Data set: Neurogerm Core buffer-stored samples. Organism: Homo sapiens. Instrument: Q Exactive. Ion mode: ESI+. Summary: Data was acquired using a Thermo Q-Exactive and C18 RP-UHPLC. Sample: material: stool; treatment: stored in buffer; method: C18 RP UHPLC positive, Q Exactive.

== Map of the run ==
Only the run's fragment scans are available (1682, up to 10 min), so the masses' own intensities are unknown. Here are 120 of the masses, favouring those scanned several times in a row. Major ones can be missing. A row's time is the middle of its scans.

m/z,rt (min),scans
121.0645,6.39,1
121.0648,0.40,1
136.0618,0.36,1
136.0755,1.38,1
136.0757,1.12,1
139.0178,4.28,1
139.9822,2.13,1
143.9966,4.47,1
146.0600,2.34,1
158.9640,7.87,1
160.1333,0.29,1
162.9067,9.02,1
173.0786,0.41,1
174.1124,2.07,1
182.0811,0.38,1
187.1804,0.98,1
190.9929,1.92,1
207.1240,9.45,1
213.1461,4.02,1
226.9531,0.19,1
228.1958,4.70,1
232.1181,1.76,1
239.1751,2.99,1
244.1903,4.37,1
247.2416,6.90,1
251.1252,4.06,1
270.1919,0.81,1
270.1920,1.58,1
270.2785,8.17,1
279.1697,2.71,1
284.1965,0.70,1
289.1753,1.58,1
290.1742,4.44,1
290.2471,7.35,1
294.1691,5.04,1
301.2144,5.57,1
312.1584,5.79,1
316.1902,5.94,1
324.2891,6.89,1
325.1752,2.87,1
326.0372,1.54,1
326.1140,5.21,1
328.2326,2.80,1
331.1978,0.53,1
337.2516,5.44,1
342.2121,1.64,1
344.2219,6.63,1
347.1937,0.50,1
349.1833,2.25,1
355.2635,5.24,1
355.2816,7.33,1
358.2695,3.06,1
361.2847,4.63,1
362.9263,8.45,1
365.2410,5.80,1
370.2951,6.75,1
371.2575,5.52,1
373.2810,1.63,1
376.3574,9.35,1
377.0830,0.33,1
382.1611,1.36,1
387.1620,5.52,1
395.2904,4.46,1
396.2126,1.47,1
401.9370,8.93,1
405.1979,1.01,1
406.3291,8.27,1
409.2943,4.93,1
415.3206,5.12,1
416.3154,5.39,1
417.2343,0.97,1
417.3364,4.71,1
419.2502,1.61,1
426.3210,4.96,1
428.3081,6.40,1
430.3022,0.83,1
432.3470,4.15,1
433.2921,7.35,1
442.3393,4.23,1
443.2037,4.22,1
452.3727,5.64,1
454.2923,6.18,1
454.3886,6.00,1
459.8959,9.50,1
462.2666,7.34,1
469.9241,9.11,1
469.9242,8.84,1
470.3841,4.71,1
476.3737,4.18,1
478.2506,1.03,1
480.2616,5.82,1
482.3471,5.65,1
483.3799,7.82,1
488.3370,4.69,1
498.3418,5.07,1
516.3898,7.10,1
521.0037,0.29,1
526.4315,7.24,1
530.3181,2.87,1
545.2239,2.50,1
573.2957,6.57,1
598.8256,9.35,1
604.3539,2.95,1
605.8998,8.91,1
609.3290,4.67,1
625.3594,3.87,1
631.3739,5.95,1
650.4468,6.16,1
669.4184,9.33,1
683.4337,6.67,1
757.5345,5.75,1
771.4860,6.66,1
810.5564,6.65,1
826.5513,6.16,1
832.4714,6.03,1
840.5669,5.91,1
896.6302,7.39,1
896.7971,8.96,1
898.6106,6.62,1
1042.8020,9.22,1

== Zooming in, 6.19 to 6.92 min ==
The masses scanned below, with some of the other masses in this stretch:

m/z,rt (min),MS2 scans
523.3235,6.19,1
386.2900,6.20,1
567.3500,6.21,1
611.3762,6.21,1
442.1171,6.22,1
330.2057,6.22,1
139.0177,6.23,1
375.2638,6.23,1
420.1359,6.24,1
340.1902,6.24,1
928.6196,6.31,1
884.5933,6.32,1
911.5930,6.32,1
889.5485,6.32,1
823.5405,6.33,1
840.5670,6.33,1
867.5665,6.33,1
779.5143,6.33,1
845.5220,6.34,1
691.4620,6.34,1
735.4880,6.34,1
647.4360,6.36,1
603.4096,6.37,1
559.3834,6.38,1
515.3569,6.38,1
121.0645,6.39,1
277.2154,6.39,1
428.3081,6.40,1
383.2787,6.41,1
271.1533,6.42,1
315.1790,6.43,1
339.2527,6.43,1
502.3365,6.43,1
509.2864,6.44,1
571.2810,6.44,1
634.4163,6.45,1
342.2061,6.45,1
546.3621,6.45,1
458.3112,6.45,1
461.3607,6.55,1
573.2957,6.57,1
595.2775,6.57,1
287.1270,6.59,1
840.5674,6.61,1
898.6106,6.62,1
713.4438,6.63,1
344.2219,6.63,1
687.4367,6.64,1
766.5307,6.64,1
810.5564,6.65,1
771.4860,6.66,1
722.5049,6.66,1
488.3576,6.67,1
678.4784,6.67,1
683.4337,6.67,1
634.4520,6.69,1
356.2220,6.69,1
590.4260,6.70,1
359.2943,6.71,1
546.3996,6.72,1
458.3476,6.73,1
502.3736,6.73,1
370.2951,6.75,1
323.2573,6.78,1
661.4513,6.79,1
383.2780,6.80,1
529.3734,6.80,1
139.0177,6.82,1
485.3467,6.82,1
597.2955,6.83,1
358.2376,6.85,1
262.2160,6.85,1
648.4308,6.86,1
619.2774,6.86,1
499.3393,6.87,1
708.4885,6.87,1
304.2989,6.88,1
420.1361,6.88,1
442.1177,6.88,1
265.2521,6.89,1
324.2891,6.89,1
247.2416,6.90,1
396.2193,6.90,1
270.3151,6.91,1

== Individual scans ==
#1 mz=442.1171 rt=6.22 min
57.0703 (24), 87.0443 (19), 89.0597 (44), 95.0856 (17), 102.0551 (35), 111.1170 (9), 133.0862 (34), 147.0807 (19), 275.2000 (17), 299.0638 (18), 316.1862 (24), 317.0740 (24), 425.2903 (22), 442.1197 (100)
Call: [M+Na]+ of C20H19F2N3O5, probably Dolutegravir, CC1CCOC2Cn3cc(C(=O)NCc4ccc(F)cc4F)c(=O)c(O)c3C(=O)N12. Likely class: Pyridines and derivatives. This ion alone may not settle the call.
Peaks:
m/z 57.0703 C4H9+
m/z 87.0443 C4H7O2+
m/z 95.0856 C7H11+
m/z 102.0551 C4H8NO2+
m/z 111.1170 C8H15+
m/z 442.1197 C20H19F2N3NaO5+ (precursor)

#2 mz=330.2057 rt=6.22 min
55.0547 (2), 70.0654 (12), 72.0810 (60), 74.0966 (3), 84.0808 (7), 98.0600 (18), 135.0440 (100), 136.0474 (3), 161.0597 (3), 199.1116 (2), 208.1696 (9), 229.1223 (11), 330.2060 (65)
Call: Composition C20H28NO3+; not identified further. Likely class: Benzodioxoles.
Peaks:
m/z 70.0654 C4H8N+
m/z 72.0810 C4H10N+
m/z 84.0808 C5H10N+
m/z 98.0600 C5H8NO+
m/z 135.0440 C8H7O2+ loss of C12H21NO
m/z 208.1696 C13H22NO+ loss of C7H6O2
m/z 229.1223 C15H17O2+ loss of C5H11NO
m/z 330.2060 C20H28NO3+ (precursor)

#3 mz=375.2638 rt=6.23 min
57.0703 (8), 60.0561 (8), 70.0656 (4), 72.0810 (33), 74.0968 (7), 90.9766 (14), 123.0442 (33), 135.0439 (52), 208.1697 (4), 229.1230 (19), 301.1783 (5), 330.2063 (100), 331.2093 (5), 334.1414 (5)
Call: Composition C22H35N2O3+; not identified further. Likely class: Benzodioxoles.
Peaks:
m/z 57.0703 C4H9+
m/z 72.0810 C4H10N+
m/z 74.0968 C4H12N+
m/z 123.0442 C7H7O2+
m/z 135.0439 C8H7O2+
m/z 208.1697 C13H22NO+ loss of C9H13NO2
m/z 229.1230 C15H17O2+ loss of C7H18N2O
m/z 301.1783 C19H25O3+ loss of C3H10N2
m/z 330.2063 C20H28NO3+ loss of C2H7N

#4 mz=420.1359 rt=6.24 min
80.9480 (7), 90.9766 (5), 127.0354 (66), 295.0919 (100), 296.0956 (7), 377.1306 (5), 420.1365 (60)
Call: [M+H]+ of C20H19F2N3O5: Dolutegravir, CC1CCOC2Cn3cc(C(=O)NCc4ccc(F)cc4F)c(=O)c(O)c3C(=O)N12, or an isomer much like it.
Peaks:
m/z 295.0919 C19H13F2O+ loss of CH7N3O4
m/z 377.1306 C19H19F2N2O4+ loss of HNCO
m/z 420.1365 C20H20F2N3O5+ (precursor)
Ranked candidates for C20H19F2N3O5 [M+H]+:
Dolutegravir, CC1CCOC2Cn3cc(C(=O)NCc4ccc(F)cc4F)c(=O)c(O)c3C(=O)N12: 47%
COc1c2n(cc(C(=O)NCc3ccc(F)cc3F)c1=O)CC1OCC(C)N1C2=O: 4%
other: 49%

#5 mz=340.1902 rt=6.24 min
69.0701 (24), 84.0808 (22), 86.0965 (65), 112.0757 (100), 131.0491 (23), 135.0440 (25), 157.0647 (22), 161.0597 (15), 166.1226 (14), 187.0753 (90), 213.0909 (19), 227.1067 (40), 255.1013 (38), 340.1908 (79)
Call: Composition C21H26NO3+; not identified further. Likely class: Benzodioxoles.
Peaks:
m/z 69.0701 C5H9+
m/z 84.0808 C5H10N+
m/z 86.0965 C5H12N+
m/z 112.0757 C6H10NO+
m/z 131.0491 C9H7O+
m/z 135.0440 C8H7O2+
m/z 157.0647 C11H9O+ loss of C10H17NO2
m/z 161.0597 C10H9O2+ loss of C11H17NO
m/z 166.1226 C10H16NO+ loss of C11H10O2
m/z 187.0753 C12H11O2+ loss of C9H15NO
m/z 213.0909 C14H13O2+ loss of C7H13NO
m/z 227.1067 C15H15O2+ loss of C6H11NO
m/z 255.1013 C16H15O3+ loss of C5H11N
m/z 340.1908 C21H26NO3+ (precursor)

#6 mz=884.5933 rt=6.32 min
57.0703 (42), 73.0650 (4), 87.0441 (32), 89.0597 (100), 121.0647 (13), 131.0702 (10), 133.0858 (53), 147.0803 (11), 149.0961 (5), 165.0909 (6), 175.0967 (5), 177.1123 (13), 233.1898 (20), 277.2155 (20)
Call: Tentatively CC(C)(C)CC(C)(C)c1ccc(OCCOCCOCCOCCOCCOCCOCCOCCOCCOCCOCCOCCOCCOCCOCCO)cc1 (C44H82O16, [M+NH4]+).
Peaks:
m/z 57.0703 C4H9+
m/z 87.0441 C4H7O2+
m/z 89.0597 C4H9O2+
m/z 121.0647 C8H9O+
m/z 131.0702 C6H11O3+
m/z 133.0858 C6H13O3+
m/z 147.0803 C10H11O+
m/z 149.0961 C10H13O+
m/z 165.0909 C10H13O2+
m/z 175.0967 C8H15O4+
m/z 177.1123 C8H17O4+
m/z 233.1898 C16H25O+
m/z 277.2155 C18H29O2+
Ranked candidates for C44H82O16 [M+NH4]+:
CC(C)(C)CC(C)(C)c1ccc(OCCOCCOCCOCCOCCOCCOCCOCCOCCOCCOCCOCCOCCOCCOCCO)cc1: 55%
other: 45%

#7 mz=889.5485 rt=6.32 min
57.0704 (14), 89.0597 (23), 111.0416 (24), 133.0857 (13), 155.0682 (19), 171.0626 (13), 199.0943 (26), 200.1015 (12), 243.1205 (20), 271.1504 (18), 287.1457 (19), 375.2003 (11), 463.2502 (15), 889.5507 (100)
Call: Appears at about the same time as scan 6, and the two masses fit one molecule, C44H82O16, as [M+NH4]+ there and [M+Na]+ here. Tentatively CC(C)(C)CC(C)(C)c1ccc(OCCOCCOCCOCCOCCOCCOCCOCCOCCOCCOCCOCCOCCOCCOCCO)cc1 (C44H82O16, [M+Na]+). This ion alone may not settle the call.
Peaks:
m/z 57.0704 C4H9+
m/z 89.0597 C4H9O2+
m/z 111.0416 C4H8NaO2+
m/z 133.0857 C6H13O3+
m/z 155.0682 C6H12NaO3+
m/z 171.0626 C6H12NaO4+
m/z 199.0943 C8H16NaO4+
m/z 243.1205 C10H20NaO5+
m/z 271.1504 C12H24NaO5+
m/z 287.1457 C12H24NaO6+
m/z 463.2502 C20H40NaO10+
m/z 889.5507 C44H82NaO16+ (precursor)

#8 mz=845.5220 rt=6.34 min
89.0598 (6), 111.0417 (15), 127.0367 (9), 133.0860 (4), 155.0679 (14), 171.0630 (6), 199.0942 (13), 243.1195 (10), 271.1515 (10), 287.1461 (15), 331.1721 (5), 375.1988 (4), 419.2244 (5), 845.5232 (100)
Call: Ion C42H78NaO15+, likely [M+Na]+ of C42H78O15; structure open.
Peaks:
m/z 89.0598 C4H9O2+
m/z 111.0417 C4H8NaO2+
m/z 127.0367 C4H8NaO3+
m/z 133.0860 C6H13O3+
m/z 155.0679 C6H12NaO3+
m/z 171.0630 C6H12NaO4+
m/z 199.0942 C8H16NaO4+
m/z 243.1195 C10H20NaO5+
m/z 271.1515 C12H24NaO5+
m/z 287.1461 C12H24NaO6+
m/z 331.1721 C14H28NaO7+
m/z 375.1988 C16H32NaO8+
m/z 419.2244 C18H36NaO9+
m/z 845.5232 C42H78NaO15+ (precursor)
Ranked candidates for C42H78O15 [M+Na]+:
Triton X-100.14, CC(C)(C)CC(C)(C)c1ccc(OCCOCCOCCOCCOCCOCCOCCOCCOCCOCCOCCOCCOCCOCCO)cc1: 41%
CCCCCCCCc1ccc(OCCOCCOCCOCCOCCOCCOCCOCCOCCOCCOCCOCCOCCOCCO)cc1: 16%
other: 43%

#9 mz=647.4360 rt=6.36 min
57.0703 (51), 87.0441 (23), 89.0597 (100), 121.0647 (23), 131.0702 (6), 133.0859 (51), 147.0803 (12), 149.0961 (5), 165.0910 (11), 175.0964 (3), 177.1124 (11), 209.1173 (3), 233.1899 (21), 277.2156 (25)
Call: Composition C34H63O11+; not identified further. Likely class: Benzene and substituted derivatives.
Peaks:
m/z 57.0703 C4H9+
m/z 87.0441 C4H7O2+
m/z 89.0597 C4H9O2+
m/z 121.0647 C8H9O+
m/z 131.0702 C6H11O3+
m/z 133.0859 C6H13O3+
m/z 147.0803 C10H11O+
m/z 149.0961 C10H13O+
m/z 165.0910 C10H13O2+
m/z 177.1124 C8H17O4+
m/z 233.1899 C16H25O+
m/z 277.2156 C18H29O2+

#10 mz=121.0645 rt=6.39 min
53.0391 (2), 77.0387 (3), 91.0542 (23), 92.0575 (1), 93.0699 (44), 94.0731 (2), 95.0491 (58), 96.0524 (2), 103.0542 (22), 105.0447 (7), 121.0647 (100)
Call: Composition C8H9O+; not identified further.
Peaks:
m/z 77.0387 C6H5+ loss of C2H4O
m/z 91.0542 C7H7+ loss of CH2O
m/z 93.0699 C7H9+ loss of CO
m/z 95.0491 C6H7O+ loss of C2H2
m/z 103.0542 C8H7+ loss of H2O
m/z 121.0647 C8H9O+ (precursor)

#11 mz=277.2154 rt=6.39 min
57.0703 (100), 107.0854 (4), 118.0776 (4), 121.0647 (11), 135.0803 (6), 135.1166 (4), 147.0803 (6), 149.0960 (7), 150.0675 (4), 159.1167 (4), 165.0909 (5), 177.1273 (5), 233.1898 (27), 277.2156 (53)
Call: Composition C18H29O2+; not identified further. Possibly formed in the source.
Peaks:
m/z 57.0703 C4H9+
m/z 121.0647 C8H9O+ loss of C10H20O
m/z 135.0803 C9H11O+ loss of C9H18O
m/z 147.0803 C10H11O+ loss of C8H18O
m/z 149.0960 C10H13O+ loss of C8H16O
m/z 159.1167 C12H15+ loss of C6H14O2
m/z 165.0909 C10H13O2+ loss of C8H16
m/z 177.1273 C12H17O+ loss of C6H12O
m/z 233.1898 C16H25O+ loss of C2H4O
m/z 277.2156 C18H29O2+ (precursor)

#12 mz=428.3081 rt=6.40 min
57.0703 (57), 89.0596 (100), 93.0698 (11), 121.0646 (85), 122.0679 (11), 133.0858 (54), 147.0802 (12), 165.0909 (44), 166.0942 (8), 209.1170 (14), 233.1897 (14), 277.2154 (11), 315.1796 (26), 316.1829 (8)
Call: Best ion formula, uncertain: C24H43O6+. What was isolated is the M+1 isotope of that ion.

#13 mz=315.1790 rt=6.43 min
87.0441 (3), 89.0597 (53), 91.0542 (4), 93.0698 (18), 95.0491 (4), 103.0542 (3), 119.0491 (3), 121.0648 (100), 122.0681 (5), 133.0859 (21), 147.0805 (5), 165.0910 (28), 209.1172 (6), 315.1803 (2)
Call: Composition C16H27O6+; not identified further. Likely class: Phenol ethers. Possibly formed in the source.
Peaks:
m/z 89.0597 C4H9O2+
m/z 91.0542 C7H7+
m/z 93.0698 C7H9+
m/z 95.0491 C6H7O+
m/z 121.0648 C8H9O+ loss of C8H18O5
m/z 133.0859 C6H13O3+ loss of C10H14O3
m/z 147.0805 C10H11O+
m/z 165.0910 C10H13O2+ loss of C6H14O4
m/z 209.1172 C12H17O3+ loss of C4H10O3
m/z 315.1803 C16H27O6+ (precursor)

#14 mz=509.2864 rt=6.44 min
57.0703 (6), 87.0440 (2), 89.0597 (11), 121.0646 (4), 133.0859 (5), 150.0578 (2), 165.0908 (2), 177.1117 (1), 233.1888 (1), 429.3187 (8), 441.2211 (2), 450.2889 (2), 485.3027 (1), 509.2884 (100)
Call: [M+K]+ of C26H46O7, probably CC(C)(C)CC(C)(C)c1ccc(OCCOCCOCCOCCOCCOCCO)cc1. Likely class: Benzene and substituted derivatives. This ion alone may not settle the call.
Peaks:
m/z 57.0703 C4H9+
m/z 87.0440 C4H7O2+
m/z 121.0646 C8H9O+
m/z 165.0908 C10H13O2+
m/z 509.2884 C26H46KO7+ (precursor)

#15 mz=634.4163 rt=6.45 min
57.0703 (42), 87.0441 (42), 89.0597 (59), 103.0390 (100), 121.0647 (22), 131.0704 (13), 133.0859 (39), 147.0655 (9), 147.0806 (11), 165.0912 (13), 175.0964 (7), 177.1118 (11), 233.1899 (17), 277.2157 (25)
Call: Ion C32H60NO11+, likely [M+NH4]+ of C32H56O11; structure open. Likely class: Benzene and substituted derivatives.
Peaks:
m/z 57.0703 C4H9+
m/z 87.0441 C4H7O2+
m/z 89.0597 C4H9O2+
m/z 103.0390 C4H7O3+
m/z 121.0647 C8H9O+
m/z 131.0704 C6H11O3+
m/z 133.0859 C6H13O3+
m/z 147.0655 C6H11O4+
m/z 147.0806 C10H11O+
m/z 165.0912 C10H13O2+
m/z 175.0964 C8H15O4+
m/z 177.1118 C8H17O4+
m/z 233.1899 C16H25O+
m/z 277.2157 C18H29O2+
Ranked candidates for C32H56O11 [M+NH4]+:
CC(C)(C)CC(C)(C)c1ccc(OCCOCCOCCOCCOCCOCCOCCOCCOCC(=O)O)cc1 (in silico): 9%
CCCCCCCCc1ccccc1OCCOCCOCCOCCOCCOCCOCCOCCOCC(=O)O: 6%
CCCCCCCCc1ccc(OCCOCCOCCOCCOCCOCCOCCOCCOCC(=O)O)cc1: 3%
other: 82%

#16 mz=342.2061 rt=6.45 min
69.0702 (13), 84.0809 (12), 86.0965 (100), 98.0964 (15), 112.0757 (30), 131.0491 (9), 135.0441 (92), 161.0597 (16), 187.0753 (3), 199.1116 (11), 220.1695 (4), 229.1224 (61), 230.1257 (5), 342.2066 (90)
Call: [M+H]+, C21H27NO3, O=C(C=CCCCCC=Cc1ccc2c(c1)OCO2)N1CCCCC1, Pipernonaline [level 2] Stereochemistry is not determined. Belongs to Organoheterocyclic compounds > Benzodioxoles.
Peaks:
m/z 69.0702 C5H9+
m/z 84.0809 C5H10N+ tetrahydropyridinium (piperidine type)
m/z 86.0965 C5H12N+
m/z 98.0964 C6H12N+
m/z 112.0757 C6H10NO+
m/z 131.0491 C9H7O+
m/z 135.0441 C8H7O2+
m/z 161.0597 C10H9O2+ loss of C11H19NO
m/z 187.0753 C12H11O2+ loss of C9H17NO
m/z 199.1116 C14H15O+ loss of C7H13NO2
m/z 220.1695 C14H22NO+ loss of C7H6O2
m/z 229.1224 C15H17O2+ loss of C6H11NO
m/z 342.2066 C21H28NO3+ (precursor)

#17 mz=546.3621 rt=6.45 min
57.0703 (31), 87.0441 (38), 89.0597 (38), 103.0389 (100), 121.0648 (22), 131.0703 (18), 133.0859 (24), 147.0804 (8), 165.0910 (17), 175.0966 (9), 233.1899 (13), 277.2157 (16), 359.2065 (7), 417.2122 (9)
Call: Ion C28H52NO9+, likely [M+NH4]+ of C28H48O9; structure open.
Peaks:
m/z 57.0703 C4H9+
m/z 87.0441 C4H7O2+
m/z 89.0597 C4H9O2+
m/z 103.0389 C4H7O3+
m/z 121.0648 C8H9O+
m/z 131.0703 C6H11O3+
m/z 133.0859 C6H13O3+
m/z 147.0804 C10H11O+
m/z 165.0910 C10H13O2+
m/z 175.0966 C8H15O4+
m/z 233.1899 C16H25O+
m/z 277.2157 C18H29O2+
m/z 359.2065 C18H31O7+ loss of C10H21NO2
m/z 417.2122 C20H33O9+ loss of C8H19N
Ranked candidates for C28H48O9 [M+NH4]+:
CC(C)(C)CC(C)(C)c1ccc(OCCOCCOCCOCCOCCOCCOCC(=O)O)cc1 (in silico): 22%
CCCCCCCCc1ccc(OCCOCCOCCOCCOCCOCCOCC(=O)O)cc1: 6%
other: 72%

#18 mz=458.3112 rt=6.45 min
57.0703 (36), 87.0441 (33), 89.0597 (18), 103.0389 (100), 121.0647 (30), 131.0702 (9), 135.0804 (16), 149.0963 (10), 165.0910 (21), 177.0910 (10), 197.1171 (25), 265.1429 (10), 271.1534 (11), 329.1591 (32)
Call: Ion C24H44NO7+, likely [M+NH4]+ of C24H40O7; structure open.
Peaks:
m/z 57.0703 C4H9+
m/z 87.0441 C4H7O2+
m/z 103.0389 C4H7O3+
m/z 121.0647 C8H9O+
m/z 131.0702 C6H11O3+
m/z 135.0804 C9H11O+
m/z 149.0963 C10H13O+
m/z 165.0910 C10H13O2+
m/z 177.0910 C11H13O2+
m/z 197.1171 C11H17O3+
m/z 271.1534 C14H23O5+ loss of C10H21NO2
m/z 329.1591 C16H25O7+ loss of C8H19N
Ranked candidates for C24H40O7 [M+NH4]+:
CC(C)(C)CC(C)(C)c1ccc(OCCOCCOCCOCCOCC(=O)O)cc1 (in silico): 19%
other: 81%

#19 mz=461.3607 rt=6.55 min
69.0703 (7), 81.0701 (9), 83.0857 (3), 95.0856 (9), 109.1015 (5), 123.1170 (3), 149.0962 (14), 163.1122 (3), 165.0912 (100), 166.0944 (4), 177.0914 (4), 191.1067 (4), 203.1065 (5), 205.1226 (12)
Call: Tentatively 13'-carboxy-alpha-tocopherol, Cc1c(C)c2c(c(C)c1O)CCC(C)(CCCC(C)CCCC(C)CCCC(C)C(=O)O)O2 or a related isomer (C29H48O4, [M+H]+). Likely class: Prenol lipids.
Peaks:
m/z 69.0703 C5H9+
m/z 81.0701 C6H9+
m/z 95.0856 C7H11+
m/z 109.1015 C8H13+
m/z 149.0962 C10H13O+
m/z 165.0912 C10H13O2+
m/z 203.1065 C13H15O2+
m/z 205.1226 C13H17O2+
Ranked candidates for C29H48O4 [M+H]+:
13'-carboxy-alpha-tocopherol, Cc1c(C)c2c(c(C)c1O)CCC(C)(CCCC(C)CCCC(C)CCCC(C)C(=O)O)O2: 33%
other: 67%

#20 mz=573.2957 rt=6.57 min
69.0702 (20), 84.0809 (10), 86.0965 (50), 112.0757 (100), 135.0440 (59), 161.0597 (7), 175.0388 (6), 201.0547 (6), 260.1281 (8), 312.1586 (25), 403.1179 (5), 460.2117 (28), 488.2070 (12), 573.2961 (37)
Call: Ion C34H41N2O6+, likely [M+H]+ of C34H40N2O6; structure open. Likely class: Benzodioxoles.
Peaks:
m/z 69.0702 C5H9+
m/z 84.0809 C5H10N+
m/z 86.0965 C5H12N+
m/z 112.0757 C6H10NO+
m/z 135.0440 C8H7O2+
m/z 161.0597 C10H9O2+
m/z 175.0388 C10H7O3+
m/z 201.0547 C12H9O3+
m/z 260.1281 C15H18NO3+
m/z 312.1586 C19H22NO3+
m/z 403.1179 C24H19O6+ loss of C10H22N2
m/z 460.2117 C28H30NO5+ loss of C6H11NO
m/z 488.2070 C29H30NO6+ loss of C5H11N
m/z 573.2961 C34H41N2O6+ (precursor)

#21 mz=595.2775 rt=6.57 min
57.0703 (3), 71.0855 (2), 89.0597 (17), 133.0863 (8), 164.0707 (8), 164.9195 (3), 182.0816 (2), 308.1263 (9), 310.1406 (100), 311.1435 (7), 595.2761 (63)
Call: Appears at about the same time as scan 20, and the two masses fit one molecule, C34H40N2O6, as [M+H]+ there and [M+Na]+ here. So this ion is probably C34H40N2NaO6+.
Peaks:
m/z 164.0707 C9H10NO2+
m/z 308.1263 C17H19NNaO3+
m/z 310.1406 C17H21NNaO3+
m/z 595.2761 C34H40N2NaO6+ (precursor)

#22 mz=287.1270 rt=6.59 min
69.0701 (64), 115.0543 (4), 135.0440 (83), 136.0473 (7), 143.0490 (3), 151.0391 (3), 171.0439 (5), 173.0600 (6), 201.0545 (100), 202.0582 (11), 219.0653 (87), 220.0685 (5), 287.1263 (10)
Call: Composition C17H19O4+; not identified further. Likely class: Benzodioxoles.
Peaks:
m/z 69.0701 C5H9+
m/z 115.0543 C9H7+ loss of C8H12O4
m/z 135.0440 C8H7O2+ loss of C9H12O2
m/z 171.0439 C11H7O2+ loss of C6H12O2
m/z 173.0600 C11H9O2+ loss of C6H10O2
m/z 201.0545 C12H9O3+ loss of C5H10O
m/z 219.0653 C12H11O4+ loss of C5H8
m/z 287.1263 C17H19O4+ (precursor)

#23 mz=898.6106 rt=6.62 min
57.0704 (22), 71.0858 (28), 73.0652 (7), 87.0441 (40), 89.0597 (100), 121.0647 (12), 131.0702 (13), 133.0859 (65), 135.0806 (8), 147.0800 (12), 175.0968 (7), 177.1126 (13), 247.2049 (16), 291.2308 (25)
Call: Tentatively CCCCCCCCCc1ccc(OCCOCCOCCOCCOCCOCCOCCOCCOCCOCCOCCOCCOCCOCCOCCO)cc1 or a related isomer (C45H84O16, [M+NH4]+).
Peaks:
m/z 57.0704 C4H9+
m/z 71.0858 C5H11+
m/z 73.0652 C4H9O+
m/z 87.0441 C4H7O2+
m/z 89.0597 C4H9O2+
m/z 121.0647 C8H9O+
m/z 131.0702 C6H11O3+
m/z 133.0859 C6H13O3+
m/z 135.0806 C9H11O+
m/z 147.0800 C10H11O+
m/z 175.0968 C8H15O4+
m/z 177.1126 C8H17O4+
m/z 247.2049 C17H27O+
m/z 291.2308 C19H31O2+
Ranked candidates for C45H84O16 [M+NH4]+:
CCCCCCCCCc1ccc(OCCOCCOCCOCCOCCOCCOCCOCCOCCOCCOCCOCCOCCOCCOCCO)cc1: 39%
CCC(C)CCC(CC)c1ccc(OCCOCCOCCOCCOCCOCCOCCOCCOCCOCCOCCOCCOCCOCCOCCO)cc1: 4%
other: 57%

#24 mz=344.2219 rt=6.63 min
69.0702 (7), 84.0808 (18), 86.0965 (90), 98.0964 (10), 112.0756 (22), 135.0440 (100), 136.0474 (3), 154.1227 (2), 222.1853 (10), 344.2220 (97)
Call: [M+H]+ of Piperolein B (C21H29NO3); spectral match. O=C(CCCCCCC=Cc1ccc2c(c1)OCO2)N1CCCCC1 No standard was run, so an isomer is possible. Compound class: Organoheterocyclic compounds / Benzodioxoles.
Peaks:
m/z 69.0702 C5H9+
m/z 84.0808 C5H10N+ tetrahydropyridinium (piperidine type)
m/z 86.0965 C5H12N+
m/z 98.0964 C6H12N+
m/z 112.0756 C6H10NO+
m/z 135.0440 C8H7O2+
m/z 154.1227 C9H16NO+ loss of C12H14O2
m/z 222.1853 C14H24NO+ loss of C7H6O2
m/z 344.2220 C21H30NO3+ (precursor)

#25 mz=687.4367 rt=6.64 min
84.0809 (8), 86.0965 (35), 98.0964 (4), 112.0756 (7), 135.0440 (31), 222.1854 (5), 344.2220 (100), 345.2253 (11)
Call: Appears at about the same time as scan 24, and the two masses fit one molecule, C21H29NO3, as [M+H]+ there and [2M+H]+ here. Tentatively Piperolein B, O=C(CCCCCCC=Cc1ccc2c(c1)OCO2)N1CCCCC1 (C21H29NO3, [2M+H]+). This ion alone may not settle the call.
Peaks:
m/z 84.0809 C5H10N+
m/z 86.0965 C5H12N+
m/z 98.0964 C6H12N+
m/z 112.0756 C6H10NO+
m/z 135.0440 C8H7O2+
m/z 222.1854 C14H24NO+
m/z 344.2220 C21H30NO3+

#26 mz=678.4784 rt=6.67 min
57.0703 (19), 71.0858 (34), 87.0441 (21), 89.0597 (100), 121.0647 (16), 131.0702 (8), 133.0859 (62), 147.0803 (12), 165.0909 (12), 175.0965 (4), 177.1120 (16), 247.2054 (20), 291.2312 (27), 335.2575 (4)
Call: Tentatively CCCCCCCCCc1ccc(OCCOCCOCCOCCOCCOCCOCCOCCOCCOCCO)cc1 or a related isomer (C35H64O11, [M+NH4]+).
Peaks:
m/z 57.0703 C4H9+
m/z 71.0858 C5H11+
m/z 87.0441 C4H7O2+
m/z 89.0597 C4H9O2+
m/z 121.0647 C8H9O+
m/z 131.0702 C6H11O3+
m/z 133.0859 C6H13O3+
m/z 147.0803 C10H11O+
m/z 165.0909 C10H13O2+
m/z 177.1120 C8H17O4+
m/z 247.2054 C17H27O+
m/z 291.2312 C19H31O2+
m/z 335.2575 C21H35O3+
Ranked candidates for C35H64O11 [M+NH4]+:
CCCCCCCCCc1ccc(OCCOCCOCCOCCOCCOCCOCCOCCOCCOCCO)cc1: 18%
CCCCCCC(C)(C)c1ccc(OCCOCCOCCOCCOCCOCCOCCOCCOCCOCCO)cc1: 14%
CC(C)CC(C)CC(C)c1ccc(OCCOCCOCCOCCOCCOCCOCCOCCOCCOCCO)cc1: 6%
other: 62%

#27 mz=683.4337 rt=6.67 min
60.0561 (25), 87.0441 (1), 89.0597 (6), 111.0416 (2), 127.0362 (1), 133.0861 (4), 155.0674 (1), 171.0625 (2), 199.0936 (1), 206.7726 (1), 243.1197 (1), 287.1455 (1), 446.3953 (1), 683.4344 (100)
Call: Elutes with scan 26, and together they fit one molecule, C35H64O11, as [M+NH4]+ there and [M+Na]+ here. Tentatively CCCCCCCCCc1ccc(OCCOCCOCCOCCOCCOCCOCCOCCOCCOCCO)cc1 or a related isomer (C35H64O11, [M+Na]+). This ion alone may not settle the call.
Peaks:
m/z 87.0441 C4H7O2+
m/z 89.0597 C4H9O2+
m/z 111.0416 C4H8NaO2+
m/z 133.0861 C6H13O3+
m/z 155.0674 C6H12NaO3+
m/z 171.0625 C6H12NaO4+
m/z 199.0936 C8H16NaO4+
m/z 243.1197 C10H20NaO5+
m/z 287.1455 C12H24NaO6+
m/z 683.4344 C35H64NaO11+ (precursor)

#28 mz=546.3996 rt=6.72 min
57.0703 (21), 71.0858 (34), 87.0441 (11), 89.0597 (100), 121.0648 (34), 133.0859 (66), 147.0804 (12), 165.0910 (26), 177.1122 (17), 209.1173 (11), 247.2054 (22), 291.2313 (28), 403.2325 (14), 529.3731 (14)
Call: Tentatively CCCCCCCCCc1ccc(OCCOCCOCCOCCOCCOCCOCCO)cc1 or a related isomer (C29H52O8, [M+NH4]+).
Peaks:
m/z 57.0703 C4H9+
m/z 71.0858 C5H11+
m/z 87.0441 C4H7O2+
m/z 121.0648 C8H9O+
m/z 147.0804 C10H11O+
m/z 165.0910 C10H13O2+
m/z 209.1173 C12H17O3+
m/z 247.2054 C17H27O+
m/z 291.2313 C19H31O2+
m/z 403.2325 C20H35O8+ loss of C9H21N
m/z 529.3731 C29H53O8+ loss of NH3
Ranked candidates for C29H52O8 [M+NH4]+:
CCCCCCCCCc1ccc(OCCOCCOCCOCCOCCOCCOCCO)cc1: 22%
CCCCCCC(C)(C)c1ccc(OCCOCCOCCOCCOCCOCCOCCO)cc1: 18%
other: 60%

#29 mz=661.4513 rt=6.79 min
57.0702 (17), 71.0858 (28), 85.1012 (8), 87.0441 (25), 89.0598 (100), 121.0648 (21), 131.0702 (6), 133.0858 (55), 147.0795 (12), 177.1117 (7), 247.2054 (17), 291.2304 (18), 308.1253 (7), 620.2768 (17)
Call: Tentatively CCCCCCCCCc1ccc(OCCOCCOCCOCCOCCOCCOCCOCCOCCOCCO)cc1 or a related isomer (C35H64O11, [M+H]+). Likely class: Phenol ethers.
Peaks:
m/z 57.0702 C4H9+
m/z 71.0858 C5H11+
m/z 85.1012 C6H13+
m/z 87.0441 C4H7O2+
m/z 89.0598 C4H9O2+
m/z 121.0648 C8H9O+
m/z 131.0702 C6H11O3+
m/z 133.0858 C6H13O3+
m/z 147.0795 C10H11O+
m/z 177.1117 C8H17O4+
m/z 247.2054 C17H27O+
Ranked candidates for C35H64O11 [M+H]+:
CCCCCCCCCc1ccc(OCCOCCOCCOCCOCCOCCOCCOCCOCCOCCO)cc1: 33%
CC(C)CC(C)CC(C)c1ccc(OCCOCCOCCOCCOCCOCCOCCOCCOCCOCCO)cc1: 8%
CC(C)C(C)CC(C)(C)c1ccc(OCCOCCOCCOCCOCCOCCOCCOCCOCCOCCO)cc1: 6%
CCCCCCC(C)(C)c1ccc(OCCOCCOCCOCCOCCOCCOCCOCCOCCOCCO)cc1: 4%
CCCCCCCCCc1ccccc1OCCOCCOCCOCCOCCOCCOCCOCCOCCOCCO: 3%
other: 46%

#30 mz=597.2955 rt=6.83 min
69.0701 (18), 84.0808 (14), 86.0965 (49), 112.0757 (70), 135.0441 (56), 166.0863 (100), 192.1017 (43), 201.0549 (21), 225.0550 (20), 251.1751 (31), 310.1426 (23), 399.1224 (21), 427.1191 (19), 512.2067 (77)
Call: Tentatively O=C(C1C(C=CC=Cc2ccc3c(c2)OCO3)C(C=Cc2ccc3c(c2)OCO3)C1C(=O)N1CCCCC1)N1CCCCC1 or a related isomer (C36H40N2O6, [M+H]+). Likely class: Benzodioxoles.
Peaks:
m/z 69.0701 C5H9+
m/z 84.0808 C5H10N+
m/z 86.0965 C5H12N+
m/z 112.0757 C6H10NO+
m/z 135.0441 C8H7O2+
m/z 166.0863 C9H12NO2+
m/z 192.1017 C11H14NO2+
m/z 201.0549 C12H9O3+
m/z 225.0550 C14H9O3+
m/z 251.1751 C14H23N2O2+
m/z 310.1426 C19H20NO3+
m/z 399.1224 C25H19O5+ loss of C11H22N2O
m/z 427.1191 C26H19O6+ loss of C10H22N2
m/z 512.2067 C31H30NO6+ loss of C5H11N
Ranked candidates for C36H40N2O6 [M+H]+:
O=C(C1C(C=CC=Cc2ccc3c(c2)OCO3)C(C=Cc2ccc3c(c2)OCO3)C1C(=O)N1CCCCC1)N1CCCCC1: 19%
O=C(C1C=CC(C=Cc2ccc3c(c2)OCO3)C(C=Cc2ccc3c(c2)OCO3)C1C(=O)N1CCCCC1)N1CCCCC1: 5%
other: 76%

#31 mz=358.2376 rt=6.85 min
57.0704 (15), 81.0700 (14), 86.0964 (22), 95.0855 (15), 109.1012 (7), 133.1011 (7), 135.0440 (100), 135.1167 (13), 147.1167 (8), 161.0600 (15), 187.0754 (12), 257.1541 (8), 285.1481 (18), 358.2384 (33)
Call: Tentatively CC(C)CNC(=O)C=CCCCCCCC=Cc1ccc2c(c1)OCO2 or a related isomer (C22H31NO3, [M+H]+). Likely class: Benzodioxoles.
Peaks:
m/z 57.0704 C4H9+
m/z 81.0700 C6H9+
m/z 86.0964 C5H12N+
m/z 95.0855 C7H11+
m/z 109.1012 C8H13+
m/z 133.1011 C10H13+
m/z 135.0440 C8H7O2+
m/z 135.1167 C10H15+
m/z 147.1167 C11H15+
m/z 161.0600 C10H9O2+ loss of C12H23NO
m/z 187.0754 C12H11O2+ loss of C10H21NO
m/z 257.1541 C17H21O2+ loss of C5H11NO
m/z 285.1481 C18H21O3+ loss of C4H11N
m/z 358.2384 C22H32NO3+ (precursor)
Ranked candidates for C22H31NO3 [M+H]+:
CC(C)CNC(=O)C=CCCCCCCC=Cc1ccc2c(c1)OCO2: 22%
other: 78%

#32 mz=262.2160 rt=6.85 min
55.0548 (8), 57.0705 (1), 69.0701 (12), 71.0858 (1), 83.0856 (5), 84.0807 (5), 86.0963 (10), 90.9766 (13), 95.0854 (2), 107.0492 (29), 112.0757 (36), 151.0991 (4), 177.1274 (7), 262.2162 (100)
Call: A weak lead: FA 12:3 amide of piperidine, C17H27NO, [M+H]+.
Peaks:
m/z 55.0548 C4H7+
m/z 69.0701 C5H9+ loss of C12H19NO
m/z 83.0856 C6H11+ loss of C11H17NO
m/z 84.0807 C5H10N+ loss of C12H18O
m/z 86.0963 C5H12N+ loss of C12H16O
m/z 95.0854 C7H11+ loss of C10H17NO
m/z 107.0492 C7H7O+ loss of C10H21N
m/z 112.0757 C6H10NO+ loss of C11H18
m/z 151.0991 C9H13NO+•
m/z 177.1274 C12H17O+ loss of C5H11N
m/z 262.2162 C17H28NO+ (precursor)

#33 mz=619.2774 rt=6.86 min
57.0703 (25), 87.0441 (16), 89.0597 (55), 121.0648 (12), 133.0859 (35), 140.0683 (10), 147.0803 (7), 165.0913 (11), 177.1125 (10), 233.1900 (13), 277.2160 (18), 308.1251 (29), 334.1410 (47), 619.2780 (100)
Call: Appears at about the same time as scan 30, and together they fit one molecule, C36H40N2O6, as [M+H]+ there and [M+Na]+ here. That would make the ion C36H40N2NaO6+.
Peaks:
m/z 57.0703 C4H9+
m/z 87.0441 C4H7O2+
m/z 121.0648 C8H9O+
m/z 140.0683 C5H11NNaO2+
m/z 147.0803 C10H11O+
m/z 165.0913 C10H13O2+
m/z 233.1900 C16H25O+
m/z 277.2160 C18H29O2+
m/z 308.1251 C17H19NNaO3+
m/z 334.1410 C19H21NNaO3+
m/z 619.2780 C36H40N2NaO6+ (precursor)

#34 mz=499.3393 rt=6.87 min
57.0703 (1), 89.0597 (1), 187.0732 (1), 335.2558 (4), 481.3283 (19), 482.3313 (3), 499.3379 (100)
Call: Ion C29H48NaO5+, likely [M+Na]+ of C29H48O5; structure open. This scan alone may not settle the call.
Peaks:
m/z 187.0732 C10H12NaO2+
m/z 335.2558 C19H36NaO3+ loss of C10H12O2
m/z 481.3283 C29H46NaO4+ loss of H2O
m/z 499.3379 C29H48NaO5+ (precursor)

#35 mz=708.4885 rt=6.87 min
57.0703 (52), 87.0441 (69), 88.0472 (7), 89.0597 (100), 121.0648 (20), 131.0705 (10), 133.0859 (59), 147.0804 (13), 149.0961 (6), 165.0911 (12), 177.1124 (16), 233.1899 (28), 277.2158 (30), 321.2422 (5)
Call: [M+NH4]+ of C36H66O12, probably Octoxynol-11, CC(C)(C)CC(C)(C)c1ccc(OCCOCCOCCOCCOCCOCCOCCOCCOCCOCCOCCO)cc1. Likely class: Benzene and substituted derivatives.
Peaks:
m/z 57.0703 C4H9+
m/z 87.0441 C4H7O2+
m/z 89.0597 C4H9O2+
m/z 121.0648 C8H9O+
m/z 131.0705 C6H11O3+
m/z 133.0859 C6H13O3+
m/z 147.0804 C10H11O+
m/z 149.0961 C10H13O+
m/z 165.0911 C10H13O2+
m/z 177.1124 C8H17O4+
m/z 233.1899 C16H25O+
m/z 277.2158 C18H29O2+
m/z 321.2422 C20H33O3+
Ranked candidates for C36H66O12 [M+NH4]+:
Octoxynol-11, CC(C)(C)CC(C)(C)c1ccc(OCCOCCOCCOCCOCCOCCOCCOCCOCCOCCOCCO)cc1: 75%
CCCCCCCCc1ccc(OCCOCCOCCOCCOCCOCCOCCOCCOCCOCCOCCO)cc1: 3%
other: 22%

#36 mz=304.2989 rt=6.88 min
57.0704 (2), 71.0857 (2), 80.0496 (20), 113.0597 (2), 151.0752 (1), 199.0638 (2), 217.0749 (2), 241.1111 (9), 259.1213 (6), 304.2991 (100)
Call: [M]+ of C21H38N; probably Cetylpyridinium, CCCCCCCCCCCCCCCC[n+]1ccccc1 or a near isomer. Likely class: Pyridines and derivatives. This scan alone may not settle the call.
Peaks:
m/z 57.0704 C4H9+
m/z 71.0857 C5H11+
m/z 80.0496 C5H6N+
m/z 304.2991 C21H38N+ (precursor)

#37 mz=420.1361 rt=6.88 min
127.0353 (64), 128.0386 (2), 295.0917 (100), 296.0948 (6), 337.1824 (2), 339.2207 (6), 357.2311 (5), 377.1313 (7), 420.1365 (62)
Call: [M+H]+ of C20H19F2N3O5, probably Dolutegravir, CC1CCOC2Cn3cc(C(=O)NCc4ccc(F)cc4F)c(=O)c(O)c3C(=O)N12.
Peaks:
m/z 377.1313 C19H19F2N2O4+ loss of HNCO
m/z 420.1365 C20H20F2N3O5+ (precursor)
Ranked candidates for C20H19F2N3O5 [M+H]+:
Dolutegravir, CC1CCOC2Cn3cc(C(=O)NCc4ccc(F)cc4F)c(=O)c(O)c3C(=O)N12: 86%
COc1c2n(cc(C(=O)NCc3ccc(F)cc3F)c1=O)CC1OCC(C)N1C2=O: 5%
other: 9%

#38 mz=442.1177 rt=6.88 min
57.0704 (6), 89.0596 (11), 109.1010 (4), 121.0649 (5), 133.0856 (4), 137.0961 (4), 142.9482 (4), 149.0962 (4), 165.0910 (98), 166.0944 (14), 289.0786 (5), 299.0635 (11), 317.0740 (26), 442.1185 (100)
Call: [M+Na]+ of C20H19F2N3O5; probably Dolutegravir, CC1CCOC2Cn3cc(C(=O)NCc4ccc(F)cc4F)c(=O)c(O)c3C(=O)N12 or a near isomer. This scan alone may not settle the call.
Peaks:
m/z 57.0704 C4H9+
m/z 121.0649 C8H9O+
m/z 137.0961 C9H13O+
m/z 149.0962 C10H13O+
m/z 165.0910 C10H13O2+
m/z 442.1185 C20H19F2N3NaO5+ (precursor)
Ranked candidates for C20H19F2N3O5 [M+Na]+:
Dolutegravir, CC1CCOC2Cn3cc(C(=O)NCc4ccc(F)cc4F)c(=O)c(O)c3C(=O)N12: 43%
CC1CCOC2Cn3cc(C(=O)NCc4c(F)cccc4F)c(=O)c(O)c3C(=O)N12: 4%
CC(CCO)n1ccn2cc(C(=O)NCc3ccc(F)cc3F)c(=O)c(O)c2c1=O: 3%
other: 50%

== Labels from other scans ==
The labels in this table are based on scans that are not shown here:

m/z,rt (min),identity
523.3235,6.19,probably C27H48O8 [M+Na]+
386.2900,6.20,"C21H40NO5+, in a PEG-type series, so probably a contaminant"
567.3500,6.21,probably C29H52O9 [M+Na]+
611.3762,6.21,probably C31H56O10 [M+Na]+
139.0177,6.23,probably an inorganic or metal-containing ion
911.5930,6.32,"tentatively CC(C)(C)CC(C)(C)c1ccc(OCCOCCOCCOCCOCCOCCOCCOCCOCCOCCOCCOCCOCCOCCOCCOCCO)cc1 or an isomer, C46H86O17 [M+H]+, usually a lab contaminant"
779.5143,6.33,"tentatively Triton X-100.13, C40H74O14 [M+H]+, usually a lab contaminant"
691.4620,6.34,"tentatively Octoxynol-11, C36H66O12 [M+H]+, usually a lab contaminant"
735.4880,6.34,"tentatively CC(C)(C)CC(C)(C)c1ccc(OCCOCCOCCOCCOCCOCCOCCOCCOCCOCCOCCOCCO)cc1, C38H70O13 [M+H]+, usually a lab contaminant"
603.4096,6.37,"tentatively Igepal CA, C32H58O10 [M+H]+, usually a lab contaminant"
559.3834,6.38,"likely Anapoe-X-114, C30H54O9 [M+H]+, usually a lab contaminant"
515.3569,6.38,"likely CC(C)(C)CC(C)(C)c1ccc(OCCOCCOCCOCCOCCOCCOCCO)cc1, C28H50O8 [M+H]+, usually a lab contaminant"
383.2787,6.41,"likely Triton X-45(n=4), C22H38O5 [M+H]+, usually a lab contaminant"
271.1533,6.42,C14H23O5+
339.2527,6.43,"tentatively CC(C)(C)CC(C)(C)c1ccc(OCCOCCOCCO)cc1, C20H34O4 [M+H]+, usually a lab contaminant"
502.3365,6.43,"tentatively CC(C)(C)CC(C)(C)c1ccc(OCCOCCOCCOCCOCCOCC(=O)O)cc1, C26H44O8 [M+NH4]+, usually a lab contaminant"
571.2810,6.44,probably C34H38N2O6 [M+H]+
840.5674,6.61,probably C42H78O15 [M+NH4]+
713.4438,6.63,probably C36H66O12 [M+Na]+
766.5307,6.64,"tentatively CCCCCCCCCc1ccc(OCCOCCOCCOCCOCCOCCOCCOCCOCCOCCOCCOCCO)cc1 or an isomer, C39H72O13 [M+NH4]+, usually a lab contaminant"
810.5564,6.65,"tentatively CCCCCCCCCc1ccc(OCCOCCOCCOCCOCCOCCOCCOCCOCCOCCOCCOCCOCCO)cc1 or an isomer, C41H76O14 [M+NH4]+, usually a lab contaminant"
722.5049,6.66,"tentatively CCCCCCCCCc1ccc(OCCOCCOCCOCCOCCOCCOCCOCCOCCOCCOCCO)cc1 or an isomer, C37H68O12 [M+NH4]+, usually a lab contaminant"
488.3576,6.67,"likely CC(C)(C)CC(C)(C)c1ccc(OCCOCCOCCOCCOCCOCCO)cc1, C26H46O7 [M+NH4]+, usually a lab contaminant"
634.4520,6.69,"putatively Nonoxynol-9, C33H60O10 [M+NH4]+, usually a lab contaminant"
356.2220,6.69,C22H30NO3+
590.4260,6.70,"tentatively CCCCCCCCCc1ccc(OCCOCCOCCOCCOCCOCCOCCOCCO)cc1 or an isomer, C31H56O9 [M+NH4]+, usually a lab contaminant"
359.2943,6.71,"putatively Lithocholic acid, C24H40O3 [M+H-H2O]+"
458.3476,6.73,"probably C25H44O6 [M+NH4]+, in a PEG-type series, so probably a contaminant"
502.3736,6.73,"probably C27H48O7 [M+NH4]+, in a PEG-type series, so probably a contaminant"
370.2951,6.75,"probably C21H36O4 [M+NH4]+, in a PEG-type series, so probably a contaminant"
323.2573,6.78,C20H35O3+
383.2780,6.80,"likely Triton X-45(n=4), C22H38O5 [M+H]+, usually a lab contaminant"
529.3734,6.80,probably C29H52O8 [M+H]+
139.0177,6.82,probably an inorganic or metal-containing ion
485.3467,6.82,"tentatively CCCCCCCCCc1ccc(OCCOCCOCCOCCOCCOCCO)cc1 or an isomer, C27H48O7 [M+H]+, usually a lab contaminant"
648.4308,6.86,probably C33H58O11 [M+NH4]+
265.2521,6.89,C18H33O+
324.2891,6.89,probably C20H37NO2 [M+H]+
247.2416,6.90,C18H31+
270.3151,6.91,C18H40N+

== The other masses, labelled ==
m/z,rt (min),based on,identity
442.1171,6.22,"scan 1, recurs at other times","likely Dolutegravir, C20H19F2N3O5 [M+Na]+ (perhaps background, or a peak's tail)"
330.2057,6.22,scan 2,C20H28NO3+
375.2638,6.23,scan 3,C22H35N2O3+
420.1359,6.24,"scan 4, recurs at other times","Dolutegravir or an isomer, C20H19F2N3O5 [M+H]+ (perhaps background, or a peak's tail)"
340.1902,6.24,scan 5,C21H26NO3+
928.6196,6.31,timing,"probably [M+NH4]+ of the molecule that gives 911.5930 (C46H86O17), usually a lab contaminant"
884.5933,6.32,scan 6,"tentatively CC(C)(C)CC(C)(C)c1ccc(OCCOCCOCCOCCOCCOCCOCCOCCOCCOCCOCCOCCOCCOCCOCCO)cc1, C44H82O16 [M+NH4]+, usually a lab contaminant"
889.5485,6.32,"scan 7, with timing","probably [M+Na]+ of the molecule that gives 884.5933 (C44H82O16), usually a lab contaminant"
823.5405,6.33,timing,probably [M+H]+ of the molecule that gives 845.5220 (C42H78O15)
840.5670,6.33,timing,probably [M+NH4]+ of the molecule that gives 845.5220 (C42H78O15)
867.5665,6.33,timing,"probably [M+H]+ of the molecule that gives 884.5933 (C44H82O16), usually a lab contaminant"
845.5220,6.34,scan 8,probably C42H78O15 [M+Na]+
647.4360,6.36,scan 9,"C34H63O11+, in a PEG-type series, so probably a contaminant"
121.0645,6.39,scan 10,C8H9O+
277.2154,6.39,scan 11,C18H29O2+
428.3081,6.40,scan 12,perhaps an isotope peak of C24H43O6+
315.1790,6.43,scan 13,C16H27O6+
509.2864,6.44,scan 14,"likely CC(C)(C)CC(C)(C)c1ccc(OCCOCCOCCOCCOCCOCCO)cc1, C26H46O7 [M+K]+, usually a lab contaminant"
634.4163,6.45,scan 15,probably C32H56O11 [M+NH4]+
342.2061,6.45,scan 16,"putatively Pipernonaline, C21H27NO3 [M+H]+"
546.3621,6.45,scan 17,probably C28H48O9 [M+NH4]+
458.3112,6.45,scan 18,probably C24H40O7 [M+NH4]+
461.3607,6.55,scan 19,"tentatively 13'-carboxy-alpha-tocopherol or an isomer, C29H48O4 [M+H]+"
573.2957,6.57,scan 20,probably C34H40N2O6 [M+H]+
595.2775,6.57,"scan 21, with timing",probably [M+Na]+ of the molecule that gives 573.2957 (C34H40N2O6)
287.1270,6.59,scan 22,C17H19O4+
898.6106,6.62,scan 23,"tentatively CCCCCCCCCc1ccc(OCCOCCOCCOCCOCCOCCOCCOCCOCCOCCOCCOCCOCCOCCOCCO)cc1 or an isomer, C45H84O16 [M+NH4]+, usually a lab contaminant"
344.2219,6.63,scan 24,"putatively Piperolein B, C21H29NO3 [M+H]+"
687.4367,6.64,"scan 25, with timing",probably [2M+H]+ of the molecule that gives 344.2219 (putatively Piperolein B)
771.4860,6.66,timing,"probably [M+Na]+ of the molecule that gives 766.5307 (C39H72O13), usually a lab contaminant"
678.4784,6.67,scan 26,"tentatively CCCCCCCCCc1ccc(OCCOCCOCCOCCOCCOCCOCCOCCOCCOCCO)cc1 or an isomer, C35H64O11 [M+NH4]+, usually a lab contaminant"
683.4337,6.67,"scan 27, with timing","probably [M+Na]+ of the molecule that gives 678.4784 (C35H64O11), usually a lab contaminant"
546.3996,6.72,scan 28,"tentatively CCCCCCCCCc1ccc(OCCOCCOCCOCCOCCOCCOCCO)cc1 or an isomer, C29H52O8 [M+NH4]+, usually a lab contaminant"
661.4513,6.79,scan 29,"tentatively CCCCCCCCCc1ccc(OCCOCCOCCOCCOCCOCCOCCOCCOCCOCCO)cc1 or an isomer, C35H64O11 [M+H]+, usually a lab contaminant"
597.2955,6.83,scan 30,"tentatively O=C(C1C(C=CC=Cc2ccc3c(c2)OCO3)C(C=Cc2ccc3c(c2)OCO3)C1C(=O)N1CCCCC1)N1CCCCC1 or an isomer, C36H40N2O6 [M+H]+"
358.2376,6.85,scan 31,"tentatively CC(C)CNC(=O)C=CCCCCCCC=Cc1ccc2c(c1)OCO2 or an isomer, C22H31NO3 [M+H]+"
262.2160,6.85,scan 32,"tentatively FA 12:3 amide of piperidine, C17H27NO [M+H]+"
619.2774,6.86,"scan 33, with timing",probably [M+Na]+ of the molecule that gives 597.2955 (C36H40N2O6)
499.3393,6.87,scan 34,probably C29H48O5 [M+Na]+
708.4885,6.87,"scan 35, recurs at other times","likely Octoxynol-11, C36H66O12 [M+NH4]+, usually a lab contaminant (perhaps background, or a peak's tail)"
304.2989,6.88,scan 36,"likely Cetylpyridinium or an isomer, C21H38N [M]+, usually a lab contaminant"
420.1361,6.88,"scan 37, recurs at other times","likely Dolutegravir, C20H19F2N3O5 [M+H]+ (perhaps background, or a peak's tail)"
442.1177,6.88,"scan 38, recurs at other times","likely Dolutegravir or an isomer, C20H19F2N3O5 [M+Na]+ (perhaps background, or a peak's tail)"
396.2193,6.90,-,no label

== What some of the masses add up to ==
- At 6.32 min, 3 masses probably come from one molecule, tentatively CC(C)(C)CC(C)(C)c1ccc(OCCOCCOCCOCCOCCOCCOCCOCCOCCOCCOCCOCCOCCOCCOCCO)cc1 (C44H82O16), usually a lab contaminant: 884.5933 [M+NH4]+, 867.5665 [M+H]+ and 889.5485 [M+Na]+.
- At 6.32 min, 2 masses probably come from one molecule, tentatively CC(C)(C)CC(C)(C)c1ccc(OCCOCCOCCOCCOCCOCCOCCOCCOCCOCCOCCOCCOCCOCCOCCOCCO)cc1 or an isomer (C46H86O17), usually a lab contaminant: 911.5930 [M+H]+ and 928.6196 [M+NH4]+.
- At 6.34 min, 3 masses probably come from one molecule, C42H78O15: 845.5220 [M+Na]+, 823.5405 [M+H]+ and 840.5670 [M+NH4]+.
- At 6.57 min, 2 masses probably come from one molecule, C34H40N2O6: 573.2957 [M+H]+ and 595.2775 [M+Na]+.
- At 6.63 min, 2 masses probably come from one molecule, putatively Piperolein B (C21H29NO3): 344.2219 [M+H]+ and 687.4367 [2M+H]+.
- At 6.64 min, 2 masses probably come from one molecule, tentatively CCCCCCCCCc1ccc(OCCOCCOCCOCCOCCOCCOCCOCCOCCOCCOCCOCCO)cc1 or an isomer (C39H72O13), usually a lab contaminant: 766.5307 [M+NH4]+ and 771.4860 [M+Na]+.
- At 6.67 min, 2 masses probably come from one molecule, tentatively CCCCCCCCCc1ccc(OCCOCCOCCOCCOCCOCCOCCOCCOCCOCCO)cc1 or an isomer (C35H64O11), usually a lab contaminant: 678.4784 [M+NH4]+ and 683.4337 [M+Na]+.
- At 6.83 min, 2 masses probably come from one molecule, tentatively O=C(C1C(C=CC=Cc2ccc3c(c2)OCO3)C(C=Cc2ccc3c(c2)OCO3)C1C(=O)N1CCCCC1)N1CCCCC1 or an isomer (C36H40N2O6): 597.2955 [M+H]+ and 619.2774 [M+Na]+.